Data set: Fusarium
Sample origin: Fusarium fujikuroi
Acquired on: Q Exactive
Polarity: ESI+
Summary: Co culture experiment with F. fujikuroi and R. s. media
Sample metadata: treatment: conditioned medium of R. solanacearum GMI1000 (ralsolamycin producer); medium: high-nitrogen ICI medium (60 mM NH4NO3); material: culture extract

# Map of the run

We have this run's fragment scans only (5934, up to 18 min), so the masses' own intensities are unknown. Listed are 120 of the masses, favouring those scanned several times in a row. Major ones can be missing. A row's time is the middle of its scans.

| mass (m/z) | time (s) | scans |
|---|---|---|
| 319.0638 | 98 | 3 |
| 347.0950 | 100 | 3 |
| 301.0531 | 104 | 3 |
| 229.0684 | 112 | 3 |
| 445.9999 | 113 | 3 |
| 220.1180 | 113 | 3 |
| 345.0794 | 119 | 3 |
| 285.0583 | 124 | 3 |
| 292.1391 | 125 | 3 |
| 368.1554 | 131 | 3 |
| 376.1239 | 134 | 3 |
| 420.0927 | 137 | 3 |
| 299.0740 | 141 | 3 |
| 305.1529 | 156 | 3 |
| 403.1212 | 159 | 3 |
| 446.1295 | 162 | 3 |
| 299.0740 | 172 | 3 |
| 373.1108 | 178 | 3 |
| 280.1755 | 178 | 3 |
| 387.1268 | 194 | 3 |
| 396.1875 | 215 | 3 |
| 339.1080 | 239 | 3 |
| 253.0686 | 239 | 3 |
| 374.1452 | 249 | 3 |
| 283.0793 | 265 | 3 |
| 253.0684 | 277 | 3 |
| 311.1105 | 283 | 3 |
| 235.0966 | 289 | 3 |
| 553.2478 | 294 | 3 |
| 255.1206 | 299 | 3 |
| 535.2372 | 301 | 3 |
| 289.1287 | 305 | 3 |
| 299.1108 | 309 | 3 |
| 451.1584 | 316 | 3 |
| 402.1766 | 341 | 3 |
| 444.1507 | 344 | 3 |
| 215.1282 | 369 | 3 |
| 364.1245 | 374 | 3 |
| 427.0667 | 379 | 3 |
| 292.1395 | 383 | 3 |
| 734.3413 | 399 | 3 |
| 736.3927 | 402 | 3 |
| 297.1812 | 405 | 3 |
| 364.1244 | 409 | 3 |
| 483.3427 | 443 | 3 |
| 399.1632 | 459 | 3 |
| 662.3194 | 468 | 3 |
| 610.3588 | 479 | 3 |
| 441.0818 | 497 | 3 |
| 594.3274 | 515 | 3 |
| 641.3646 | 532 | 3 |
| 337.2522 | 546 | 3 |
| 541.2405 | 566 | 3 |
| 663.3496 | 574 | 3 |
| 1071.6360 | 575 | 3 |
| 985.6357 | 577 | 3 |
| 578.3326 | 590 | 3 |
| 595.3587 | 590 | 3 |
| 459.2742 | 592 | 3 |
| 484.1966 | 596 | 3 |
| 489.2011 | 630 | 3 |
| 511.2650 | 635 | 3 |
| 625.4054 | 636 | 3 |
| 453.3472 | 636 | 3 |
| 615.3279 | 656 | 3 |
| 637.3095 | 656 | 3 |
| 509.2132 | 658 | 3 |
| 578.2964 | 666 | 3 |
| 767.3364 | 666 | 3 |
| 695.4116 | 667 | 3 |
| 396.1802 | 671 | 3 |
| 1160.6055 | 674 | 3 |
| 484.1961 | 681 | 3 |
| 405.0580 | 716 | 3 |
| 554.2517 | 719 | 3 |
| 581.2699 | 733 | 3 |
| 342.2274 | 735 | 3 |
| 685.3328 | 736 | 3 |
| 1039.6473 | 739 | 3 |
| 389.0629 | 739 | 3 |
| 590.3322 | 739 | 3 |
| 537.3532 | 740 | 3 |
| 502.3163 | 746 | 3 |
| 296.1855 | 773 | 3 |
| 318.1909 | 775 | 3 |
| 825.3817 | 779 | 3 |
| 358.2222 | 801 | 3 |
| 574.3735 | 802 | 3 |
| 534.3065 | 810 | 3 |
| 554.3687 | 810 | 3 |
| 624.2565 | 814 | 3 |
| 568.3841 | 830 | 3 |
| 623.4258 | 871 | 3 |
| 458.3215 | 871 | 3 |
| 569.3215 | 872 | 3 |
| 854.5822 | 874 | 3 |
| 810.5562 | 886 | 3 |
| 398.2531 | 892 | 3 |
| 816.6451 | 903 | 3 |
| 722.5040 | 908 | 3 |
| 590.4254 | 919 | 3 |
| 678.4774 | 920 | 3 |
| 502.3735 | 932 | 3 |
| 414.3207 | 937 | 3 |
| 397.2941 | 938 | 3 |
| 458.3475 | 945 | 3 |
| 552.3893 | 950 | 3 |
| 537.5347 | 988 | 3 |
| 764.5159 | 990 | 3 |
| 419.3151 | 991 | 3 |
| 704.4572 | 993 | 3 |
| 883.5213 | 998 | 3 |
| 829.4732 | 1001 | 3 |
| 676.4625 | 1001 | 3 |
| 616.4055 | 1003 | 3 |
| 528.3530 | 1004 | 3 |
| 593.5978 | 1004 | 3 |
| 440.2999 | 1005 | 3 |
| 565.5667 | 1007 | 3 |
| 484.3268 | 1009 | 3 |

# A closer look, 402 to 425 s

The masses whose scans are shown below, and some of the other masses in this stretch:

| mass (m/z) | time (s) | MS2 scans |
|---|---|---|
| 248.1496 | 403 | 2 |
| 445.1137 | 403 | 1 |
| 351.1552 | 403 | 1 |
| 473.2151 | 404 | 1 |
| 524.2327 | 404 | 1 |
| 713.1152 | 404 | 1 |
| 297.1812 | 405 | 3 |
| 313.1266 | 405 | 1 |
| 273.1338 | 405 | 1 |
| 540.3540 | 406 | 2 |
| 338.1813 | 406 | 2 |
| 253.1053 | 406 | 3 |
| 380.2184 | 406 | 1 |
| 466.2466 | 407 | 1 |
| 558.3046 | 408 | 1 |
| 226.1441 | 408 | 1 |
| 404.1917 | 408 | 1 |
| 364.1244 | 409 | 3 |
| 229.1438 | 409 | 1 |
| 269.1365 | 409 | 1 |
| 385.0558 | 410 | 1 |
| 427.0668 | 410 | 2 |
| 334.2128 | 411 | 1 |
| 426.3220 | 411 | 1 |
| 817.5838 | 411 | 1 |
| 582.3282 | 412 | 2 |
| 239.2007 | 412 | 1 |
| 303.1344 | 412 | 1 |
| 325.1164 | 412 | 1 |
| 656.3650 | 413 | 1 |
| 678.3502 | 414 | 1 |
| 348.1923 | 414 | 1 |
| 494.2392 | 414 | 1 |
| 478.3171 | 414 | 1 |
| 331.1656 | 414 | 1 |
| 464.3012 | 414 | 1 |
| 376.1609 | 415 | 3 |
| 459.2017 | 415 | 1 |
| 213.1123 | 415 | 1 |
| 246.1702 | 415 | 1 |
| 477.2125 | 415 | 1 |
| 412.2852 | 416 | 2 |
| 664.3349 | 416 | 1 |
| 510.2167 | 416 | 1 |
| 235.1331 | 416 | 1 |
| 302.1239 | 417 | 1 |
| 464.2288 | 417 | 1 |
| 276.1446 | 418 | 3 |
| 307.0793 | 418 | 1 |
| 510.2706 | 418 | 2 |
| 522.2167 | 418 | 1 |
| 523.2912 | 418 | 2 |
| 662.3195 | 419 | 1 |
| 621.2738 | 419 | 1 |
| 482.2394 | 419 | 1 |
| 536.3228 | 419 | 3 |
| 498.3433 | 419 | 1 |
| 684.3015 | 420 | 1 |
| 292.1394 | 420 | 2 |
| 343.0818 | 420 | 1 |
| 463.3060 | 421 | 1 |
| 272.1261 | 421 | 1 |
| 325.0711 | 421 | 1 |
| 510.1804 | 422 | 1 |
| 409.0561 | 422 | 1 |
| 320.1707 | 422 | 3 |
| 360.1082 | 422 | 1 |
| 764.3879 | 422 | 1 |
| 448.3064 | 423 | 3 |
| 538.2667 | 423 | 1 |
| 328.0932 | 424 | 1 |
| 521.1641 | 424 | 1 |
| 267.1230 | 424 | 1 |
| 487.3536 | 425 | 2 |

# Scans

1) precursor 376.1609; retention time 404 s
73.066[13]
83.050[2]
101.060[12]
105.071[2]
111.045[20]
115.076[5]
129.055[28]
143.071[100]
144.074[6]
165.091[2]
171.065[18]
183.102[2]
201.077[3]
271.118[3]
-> By mass alone: 129.055 C6H9O3+, 111.045 C6H7O2+, 101.060 C5H9O2+. Tentative formulas, best first: C16H26NO9+ 0.34; C17H30NO4S2+ 0.32.

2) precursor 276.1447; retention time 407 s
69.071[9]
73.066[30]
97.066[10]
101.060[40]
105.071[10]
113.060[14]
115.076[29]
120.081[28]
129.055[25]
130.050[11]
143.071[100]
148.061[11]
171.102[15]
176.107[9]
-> Best ion formula, uncertain: C12H22NO6+.
Peak formulas, by exact mass:
- 69.071 C5H9+
- 73.066 C4H9O+
- 97.066 C6H9O+
- 101.060 C5H9O2+
- 105.071 C8H9+
- 113.060 C6H9O2+
- 115.076 C6H11O2+
- 129.055 C6H9O3+
- 171.102 C9H15O3+
- 176.107 C11H14NO+

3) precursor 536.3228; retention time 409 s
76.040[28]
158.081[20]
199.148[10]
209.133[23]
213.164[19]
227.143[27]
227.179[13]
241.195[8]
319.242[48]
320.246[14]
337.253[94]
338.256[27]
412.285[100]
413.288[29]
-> No annotation.

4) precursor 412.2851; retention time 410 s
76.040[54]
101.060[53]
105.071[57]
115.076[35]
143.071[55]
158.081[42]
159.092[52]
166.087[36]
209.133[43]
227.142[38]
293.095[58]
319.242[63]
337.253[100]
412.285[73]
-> Best ion formula, uncertain: C26H38NO3+. May be an in-source fragment.
Peak formulas, by exact mass:
- 76.040 C2H6NO2+
- 101.060 C5H9O2+
- 105.071 C8H9+
- 115.076 C6H11O2+
- 158.081 C7H12NO3+
- 166.087 C9H12NO2+
- 209.133 C16H17+
- 319.242 C24H31+
- 337.253 C24H33O+
- 412.285 C26H38NO3+ (precursor)

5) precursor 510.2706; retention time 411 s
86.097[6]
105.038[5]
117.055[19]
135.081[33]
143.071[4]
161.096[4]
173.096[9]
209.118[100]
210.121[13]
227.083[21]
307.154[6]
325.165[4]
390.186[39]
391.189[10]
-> Likely formula C26H36O9 ([M+NH4]+, ion C26H40NO9+). Class: Benzene and substituted derivatives.
Peak formulas, by exact mass:
- 117.055 C5H9O3+
- 135.081 C9H11O+
- 173.096 C12H13O+
- 209.118 C12H17O3+
- 307.154 C17H23O5+

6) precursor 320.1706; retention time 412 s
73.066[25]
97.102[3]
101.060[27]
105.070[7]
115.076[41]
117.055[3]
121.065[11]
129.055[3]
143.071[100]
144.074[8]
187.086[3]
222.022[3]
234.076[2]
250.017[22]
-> Likely formula C14H22O7 ([M+NH4]+, ion C14H26NO7+).
Peak formulas, by exact mass:
- 73.066 C4H9O+
- 101.060 C5H9O2+
- 105.070 C8H9+
- 115.076 C6H11O2+
- 121.065 C8H9O+

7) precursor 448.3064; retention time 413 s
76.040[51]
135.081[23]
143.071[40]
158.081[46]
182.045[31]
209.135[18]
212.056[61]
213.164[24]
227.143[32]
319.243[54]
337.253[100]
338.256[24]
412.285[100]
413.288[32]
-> [M+H-H2O]+ of C26H43NO6; probably glycocholic acid, CC(CCC(=O)NCC(=O)O)C1CCC2C3C(O)CC4CC(O)CCC4(C)C3CC(O)C12C or a near isomer. Class: Steroids and steroid derivatives.
Peak formulas, by exact mass:
- 76.040 C2H6NO2+
- 135.081 C9H11O+
- 158.081 C7H12NO3+
- 182.045 C8H8NO4+
- 212.056 C9H10NO5+
- 213.164 C16H21+
- 227.143 C16H19O+
- 319.243 C24H31+
- 337.253 C24H33O+
- 412.285 C26H38NO3+

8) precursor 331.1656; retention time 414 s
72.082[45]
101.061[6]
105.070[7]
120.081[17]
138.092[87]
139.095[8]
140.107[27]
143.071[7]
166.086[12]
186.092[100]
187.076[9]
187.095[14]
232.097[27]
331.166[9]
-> Ion formula C18H23N2O4+; adduct and structure open. Class: Carboxylic acids and derivatives.
Peak formulas, by exact mass:
- 72.082 C4H10N+
- 101.061 C5H9O2+
- 105.070 C8H9+
- 120.081 C8H10N+
- 138.092 C8H12NO+
- 140.107 C8H14NO+
- 166.086 C9H12NO2+
- 186.092 C12H12NO+
- 187.076 C12H11O2+
- 232.097 C13H14NO3+
- 331.166 C18H23N2O4+ (precursor)

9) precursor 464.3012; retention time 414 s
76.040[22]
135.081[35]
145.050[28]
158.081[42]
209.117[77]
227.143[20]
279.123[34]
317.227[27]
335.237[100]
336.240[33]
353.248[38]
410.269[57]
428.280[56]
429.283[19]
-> Ion formula C26H42NO6+; adduct and structure open. Class: Steroids and steroid derivatives.
Peak formulas, by exact mass:
- 76.040 C2H6NO2+
- 135.081 C9H11O+
- 145.050 C6H9O4+
- 158.081 C7H12NO3+
- 209.117 C12H17O3+
- 227.143 C16H19O+
- 279.123 C15H19O5+
- 317.227 C24H29+
- 335.237 C24H31O+
- 353.248 C24H33O2+
- 410.269 C26H36NO3+
- 428.280 C26H38NO4+

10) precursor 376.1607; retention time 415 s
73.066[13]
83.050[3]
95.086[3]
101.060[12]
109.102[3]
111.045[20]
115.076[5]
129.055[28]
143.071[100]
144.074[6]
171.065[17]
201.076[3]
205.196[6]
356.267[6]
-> By mass alone: 129.055 C6H9O3+, 115.076 C6H11O2+, 111.045 C6H7O2+, 101.060 C5H9O2+. Tentative formulas, best first: C16H26NO9+ 0.50; C17H30NO4S2+ 0.24.

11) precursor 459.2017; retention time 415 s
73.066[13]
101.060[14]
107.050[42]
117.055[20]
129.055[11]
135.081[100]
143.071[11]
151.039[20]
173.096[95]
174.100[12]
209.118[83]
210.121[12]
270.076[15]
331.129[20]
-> By mass alone: 135.081 C9H11O+, 129.055 C6H9O3+, 117.055 C5H9O3+, 107.050 C7H7O+, 101.060 C5H9O2+. Tentative formulas, best first: C26H27N4O4+ 0.14.

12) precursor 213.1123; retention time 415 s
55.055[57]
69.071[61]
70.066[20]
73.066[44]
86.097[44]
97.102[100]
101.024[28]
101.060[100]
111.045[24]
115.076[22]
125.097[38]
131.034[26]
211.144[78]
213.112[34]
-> By mass alone: 131.034 C5H7O4+, 125.097 C8H13O+, 115.076 C6H11O2+, 111.045 C6H7O2+, 101.060 C5H9O2+, 101.024 C4H5O3+, 97.102 C7H13+.

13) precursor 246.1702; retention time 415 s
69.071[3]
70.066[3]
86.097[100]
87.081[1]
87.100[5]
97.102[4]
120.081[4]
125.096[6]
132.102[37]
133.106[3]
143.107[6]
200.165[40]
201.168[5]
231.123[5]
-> Ion formula C12H24NO4+; adduct and structure open. Class: Carboxylic acids and derivatives.
Peak formulas, by exact mass:
- 86.097 C5H12N+
- 97.102 C7H13+
- 125.096 C8H13O+
- 132.102 C6H14NO2+
- 143.107 C8H15O2+
- 200.165 C11H22NO2+

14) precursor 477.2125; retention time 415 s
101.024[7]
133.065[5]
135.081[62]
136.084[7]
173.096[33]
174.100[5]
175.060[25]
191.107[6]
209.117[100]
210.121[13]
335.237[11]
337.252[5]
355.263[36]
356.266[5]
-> Likely formula C25H32O9 ([M+H]+, ion C25H33O9+). Class: Benzene and substituted derivatives.
Peak formulas, by exact mass:
- 101.024 C4H5O3+
- 133.065 C9H9O+
- 135.081 C9H11O+
- 173.096 C12H13O+
- 175.060 C7H11O5+
- 191.107 C12H15O2+
- 209.117 C12H17O3+
Possible structures for C25H32O9 [M+H]+ (probability):
- 16% CC(C)(c1ccc(OCC(O)CO)cc1)c1ccc(OCC(O)COC(=O)CCC(=O)O)cc1 (in silico)
- 84% not listed

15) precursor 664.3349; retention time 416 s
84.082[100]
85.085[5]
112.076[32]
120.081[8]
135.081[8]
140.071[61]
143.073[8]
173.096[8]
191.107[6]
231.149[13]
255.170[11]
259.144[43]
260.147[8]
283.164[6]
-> By mass alone: 140.071 C7H10NO2+, 135.081 C9H11O+, 120.081 C8H10N+, 112.076 C6H10NO+, 84.082 C5H10N+. Possible markers: 84.082 (lysine or pipecolate immonium).

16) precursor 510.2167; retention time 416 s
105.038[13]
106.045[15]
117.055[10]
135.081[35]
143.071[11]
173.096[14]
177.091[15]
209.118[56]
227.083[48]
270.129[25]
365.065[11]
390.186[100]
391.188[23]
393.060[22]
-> By mass alone: 135.081 C9H11O+, 117.055 C5H9O3+.

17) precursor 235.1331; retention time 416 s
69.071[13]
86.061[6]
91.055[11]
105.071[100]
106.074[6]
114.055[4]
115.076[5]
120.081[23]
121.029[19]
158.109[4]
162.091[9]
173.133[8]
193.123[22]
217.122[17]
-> Level 4: C14H19O3+.
Peak formulas, by exact mass:
- 69.071 C5H9+
- 91.055 C7H7+
- 105.071 C8H9+
- 115.076 C6H11O2+
- 121.029 C7H5O2+
- 173.133 C13H17+
- 193.123 C12H17O2+
- 217.122 C14H17O2+

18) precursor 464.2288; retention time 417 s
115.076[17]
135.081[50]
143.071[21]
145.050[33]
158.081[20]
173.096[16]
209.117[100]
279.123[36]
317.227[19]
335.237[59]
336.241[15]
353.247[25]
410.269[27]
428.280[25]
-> By mass alone: 135.081 C9H11O+, 115.076 C6H11O2+.

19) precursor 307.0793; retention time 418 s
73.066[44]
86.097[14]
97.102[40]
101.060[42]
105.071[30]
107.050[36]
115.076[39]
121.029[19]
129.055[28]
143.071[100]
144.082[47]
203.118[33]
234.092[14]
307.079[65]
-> By mass alone: 144.082 C10H10N+, 129.055 C6H9O3+, 115.076 C6H11O2+, 107.050 C7H7O+, 105.071 C8H9+, 101.060 C5H9O2+, 97.102 C7H13+, 86.097 C5H12N+.

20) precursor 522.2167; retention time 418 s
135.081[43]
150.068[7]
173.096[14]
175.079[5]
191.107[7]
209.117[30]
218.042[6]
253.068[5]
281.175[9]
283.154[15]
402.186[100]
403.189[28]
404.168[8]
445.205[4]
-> By mass alone: 135.081 C9H11O+.

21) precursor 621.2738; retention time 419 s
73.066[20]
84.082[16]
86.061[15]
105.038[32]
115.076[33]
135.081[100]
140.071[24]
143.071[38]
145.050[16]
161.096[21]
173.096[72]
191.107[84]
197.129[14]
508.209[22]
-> By mass alone: 140.071 C7H10NO2+, 135.081 C9H11O+, 115.076 C6H11O2+, 86.061 C4H8NO+, 84.082 C5H10N+. Possible markers: 84.082 (lysine or pipecolate immonium).

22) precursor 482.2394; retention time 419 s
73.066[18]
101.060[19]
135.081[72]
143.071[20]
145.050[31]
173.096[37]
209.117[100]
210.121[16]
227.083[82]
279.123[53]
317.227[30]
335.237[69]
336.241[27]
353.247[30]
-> By mass alone: 135.081 C9H11O+, 101.060 C5H9O2+, 73.066 C4H9O+.

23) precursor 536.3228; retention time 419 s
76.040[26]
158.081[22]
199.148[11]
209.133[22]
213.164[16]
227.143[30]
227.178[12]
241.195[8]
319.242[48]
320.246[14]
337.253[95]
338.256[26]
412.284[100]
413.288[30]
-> By mass alone: 76.040 C2H6NO2+.

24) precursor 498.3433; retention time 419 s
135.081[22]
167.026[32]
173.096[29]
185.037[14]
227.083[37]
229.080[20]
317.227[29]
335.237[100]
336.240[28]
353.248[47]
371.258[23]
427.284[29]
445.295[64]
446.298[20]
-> Likely formula C27H44O7 ([M+NH4]+, ion C27H48NO7+). Class: Steroids and steroid derivatives.
Peak formulas, by exact mass:
- 135.081 C9H11O+
- 173.096 C12H13O+
- 335.237 C24H31O+
- 353.248 C24H33O2+
- 371.258 C24H35O3+
- 427.284 C27H39O4+
- 445.295 C27H41O5+
Possible structures for C27H44O7 [M+NH4]+ (probability):
- 20% CC(CCC(=O)OCC(O)CO)C1CCC2C3C(=O)CC4CC(O)CCC4(C)C3CC(O)C12C (in silico)
- 80% not listed

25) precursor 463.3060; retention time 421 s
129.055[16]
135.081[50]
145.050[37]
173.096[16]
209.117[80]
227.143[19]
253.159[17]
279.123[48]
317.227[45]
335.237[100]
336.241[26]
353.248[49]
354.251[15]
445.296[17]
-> Ion formula C27H43O6+; adduct and structure open. Class: Steroids and steroid derivatives.
Peak formulas, by exact mass:
- 129.055 C6H9O3+
- 135.081 C9H11O+
- 145.050 C6H9O4+
- 173.096 C12H13O+
- 209.117 C12H17O3+
- 227.143 C16H19O+
- 253.159 C18H21O+
- 279.123 C15H19O5+
- 317.227 C24H29+
- 335.237 C24H31O+
- 353.248 C24H33O2+
- 445.296 C27H41O5+

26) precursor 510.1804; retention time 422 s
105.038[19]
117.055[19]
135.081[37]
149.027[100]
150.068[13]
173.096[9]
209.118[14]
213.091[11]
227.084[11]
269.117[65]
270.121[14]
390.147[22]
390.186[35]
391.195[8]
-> By mass alone: 135.081 C9H11O+, 117.055 C5H9O3+.

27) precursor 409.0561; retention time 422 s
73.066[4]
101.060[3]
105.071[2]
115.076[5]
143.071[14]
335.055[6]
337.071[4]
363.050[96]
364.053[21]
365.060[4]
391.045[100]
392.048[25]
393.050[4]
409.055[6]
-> Likely formula C21H12O9 ([M+H]+, ion C21H13O9+).
Peak formulas, by exact mass:
- 335.055 C19H11O6+
- 363.050 C20H11O7+
- 391.045 C21H11O8+
- 409.055 C21H13O9+ (precursor)

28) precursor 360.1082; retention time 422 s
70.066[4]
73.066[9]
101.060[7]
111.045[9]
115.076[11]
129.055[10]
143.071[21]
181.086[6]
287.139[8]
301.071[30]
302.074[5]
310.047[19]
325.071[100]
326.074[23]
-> Best ion formula, uncertain: C18H18NO7+.
Peak formulas, by exact mass:
- 73.066 C4H9O+
- 101.060 C5H9O2+
- 111.045 C6H7O2+
- 115.076 C6H11O2+
- 129.055 C6H9O3+
- 181.086 C10H13O3+
- 301.071 C16H13O6+
- 310.047 C17H10O6+•
- 325.071 C18H13O6+

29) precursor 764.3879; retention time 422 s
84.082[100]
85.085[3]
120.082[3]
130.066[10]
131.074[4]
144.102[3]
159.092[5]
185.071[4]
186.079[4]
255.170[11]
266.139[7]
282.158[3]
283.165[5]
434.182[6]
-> By mass alone: 130.066 C9H8N+, 84.082 C5H10N+. Possible markers: 84.082 (lysine or pipecolate immonium).

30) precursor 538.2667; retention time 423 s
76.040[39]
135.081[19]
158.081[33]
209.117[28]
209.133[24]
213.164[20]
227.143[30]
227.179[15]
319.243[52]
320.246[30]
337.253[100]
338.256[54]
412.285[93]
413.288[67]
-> By mass alone: 135.081 C9H11O+, 76.040 C2H6NO2+.

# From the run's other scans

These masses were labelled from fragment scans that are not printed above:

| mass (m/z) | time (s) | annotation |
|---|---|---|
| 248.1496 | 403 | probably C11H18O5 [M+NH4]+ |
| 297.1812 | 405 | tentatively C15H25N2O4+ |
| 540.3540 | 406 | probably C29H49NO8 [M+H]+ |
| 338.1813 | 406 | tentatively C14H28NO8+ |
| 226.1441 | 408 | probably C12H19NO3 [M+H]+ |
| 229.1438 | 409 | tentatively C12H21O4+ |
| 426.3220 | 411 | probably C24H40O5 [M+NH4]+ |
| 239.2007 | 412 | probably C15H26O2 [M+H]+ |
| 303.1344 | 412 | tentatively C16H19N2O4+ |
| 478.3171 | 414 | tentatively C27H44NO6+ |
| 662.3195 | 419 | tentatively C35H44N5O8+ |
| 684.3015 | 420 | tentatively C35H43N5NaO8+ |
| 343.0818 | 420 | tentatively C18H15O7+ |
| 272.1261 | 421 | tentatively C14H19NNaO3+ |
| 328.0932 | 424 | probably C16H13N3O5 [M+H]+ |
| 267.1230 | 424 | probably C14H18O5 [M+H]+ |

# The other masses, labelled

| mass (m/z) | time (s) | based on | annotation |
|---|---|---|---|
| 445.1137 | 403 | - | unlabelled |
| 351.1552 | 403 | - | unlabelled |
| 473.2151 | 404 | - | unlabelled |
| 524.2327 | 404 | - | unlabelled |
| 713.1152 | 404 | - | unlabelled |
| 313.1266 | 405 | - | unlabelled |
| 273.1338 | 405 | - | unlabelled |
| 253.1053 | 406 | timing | probably [M+Na]+ of the molecule that gives 248.1496 (C11H18O5) |
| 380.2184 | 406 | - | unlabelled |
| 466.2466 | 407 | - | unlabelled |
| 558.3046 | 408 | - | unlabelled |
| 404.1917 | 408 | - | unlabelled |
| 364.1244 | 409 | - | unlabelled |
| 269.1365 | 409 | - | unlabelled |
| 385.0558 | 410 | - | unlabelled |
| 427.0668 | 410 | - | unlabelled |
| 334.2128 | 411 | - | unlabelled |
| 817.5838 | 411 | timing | probably [2M+H]+ of the molecule that gives 426.3220 (C24H40O5) |
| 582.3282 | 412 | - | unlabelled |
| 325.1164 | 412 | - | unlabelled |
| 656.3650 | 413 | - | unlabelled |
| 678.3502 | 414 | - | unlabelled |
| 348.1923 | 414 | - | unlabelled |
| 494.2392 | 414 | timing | probably [M+NH4]+ of the molecule that gives 477.2125 (C25H32O9) |
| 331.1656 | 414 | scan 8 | C18H23N2O4+ |
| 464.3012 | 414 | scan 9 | C26H42NO6+ |
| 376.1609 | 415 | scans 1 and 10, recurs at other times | unlabelled (perhaps background, or a peak's tail) |
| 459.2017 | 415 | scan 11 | unlabelled |
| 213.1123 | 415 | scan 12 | unlabelled |
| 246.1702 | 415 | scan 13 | C12H24NO4+ |
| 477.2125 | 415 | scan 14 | probably C25H32O9 [M+H]+ |
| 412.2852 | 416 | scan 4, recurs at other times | tentatively C26H38NO3+ (perhaps background, or a peak's tail) |
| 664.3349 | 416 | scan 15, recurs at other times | unlabelled (perhaps background, or a peak's tail) |
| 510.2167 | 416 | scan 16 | unlabelled |
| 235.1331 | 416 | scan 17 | C14H19O3+ |
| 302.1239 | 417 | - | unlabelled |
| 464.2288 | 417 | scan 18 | unlabelled |
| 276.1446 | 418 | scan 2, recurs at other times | tentatively C12H22NO6+ (perhaps background, or a peak's tail) |
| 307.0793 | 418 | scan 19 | unlabelled |
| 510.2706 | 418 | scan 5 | probably C26H36O9 [M+NH4]+ |
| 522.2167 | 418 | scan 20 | unlabelled |
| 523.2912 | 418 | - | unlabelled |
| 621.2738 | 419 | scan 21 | unlabelled |
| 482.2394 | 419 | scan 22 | unlabelled |
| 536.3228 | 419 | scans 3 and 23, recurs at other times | unlabelled (perhaps background, or a peak's tail) |
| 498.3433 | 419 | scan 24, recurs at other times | probably C27H44O7 [M+NH4]+ (perhaps background, or a peak's tail) |
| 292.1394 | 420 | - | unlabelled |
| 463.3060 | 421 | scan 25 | C27H43O6+ |
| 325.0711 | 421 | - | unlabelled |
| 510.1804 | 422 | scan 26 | unlabelled |
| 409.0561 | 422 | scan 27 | probably C21H12O9 [M+H]+ |
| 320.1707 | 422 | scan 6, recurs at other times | probably C14H22O7 [M+NH4]+ (perhaps background, or a peak's tail) |
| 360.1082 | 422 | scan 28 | tentatively C18H18NO7+ |
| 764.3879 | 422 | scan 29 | unlabelled |
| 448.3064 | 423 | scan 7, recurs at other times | likely glycocholic acid or an isomer, C26H43NO6 [M+H-H2O]+ (perhaps background, or a peak's tail) |
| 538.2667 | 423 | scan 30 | unlabelled |
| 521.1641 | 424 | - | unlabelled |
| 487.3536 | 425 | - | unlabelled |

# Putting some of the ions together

- At 403 s, 2 masses probably come from one molecule, C11H18O5: 248.1496 [M+NH4]+ and 253.1053 [M+Na]+.
- At 411 s, 2 masses probably come from one molecule, C24H40O5: 426.3220 [M+NH4]+ and 817.5838 [2M+H]+.
- At 415 s, 2 masses probably come from one molecule, C25H32O9: 477.2125 [M+H]+ and 494.2392 [M+NH4]+.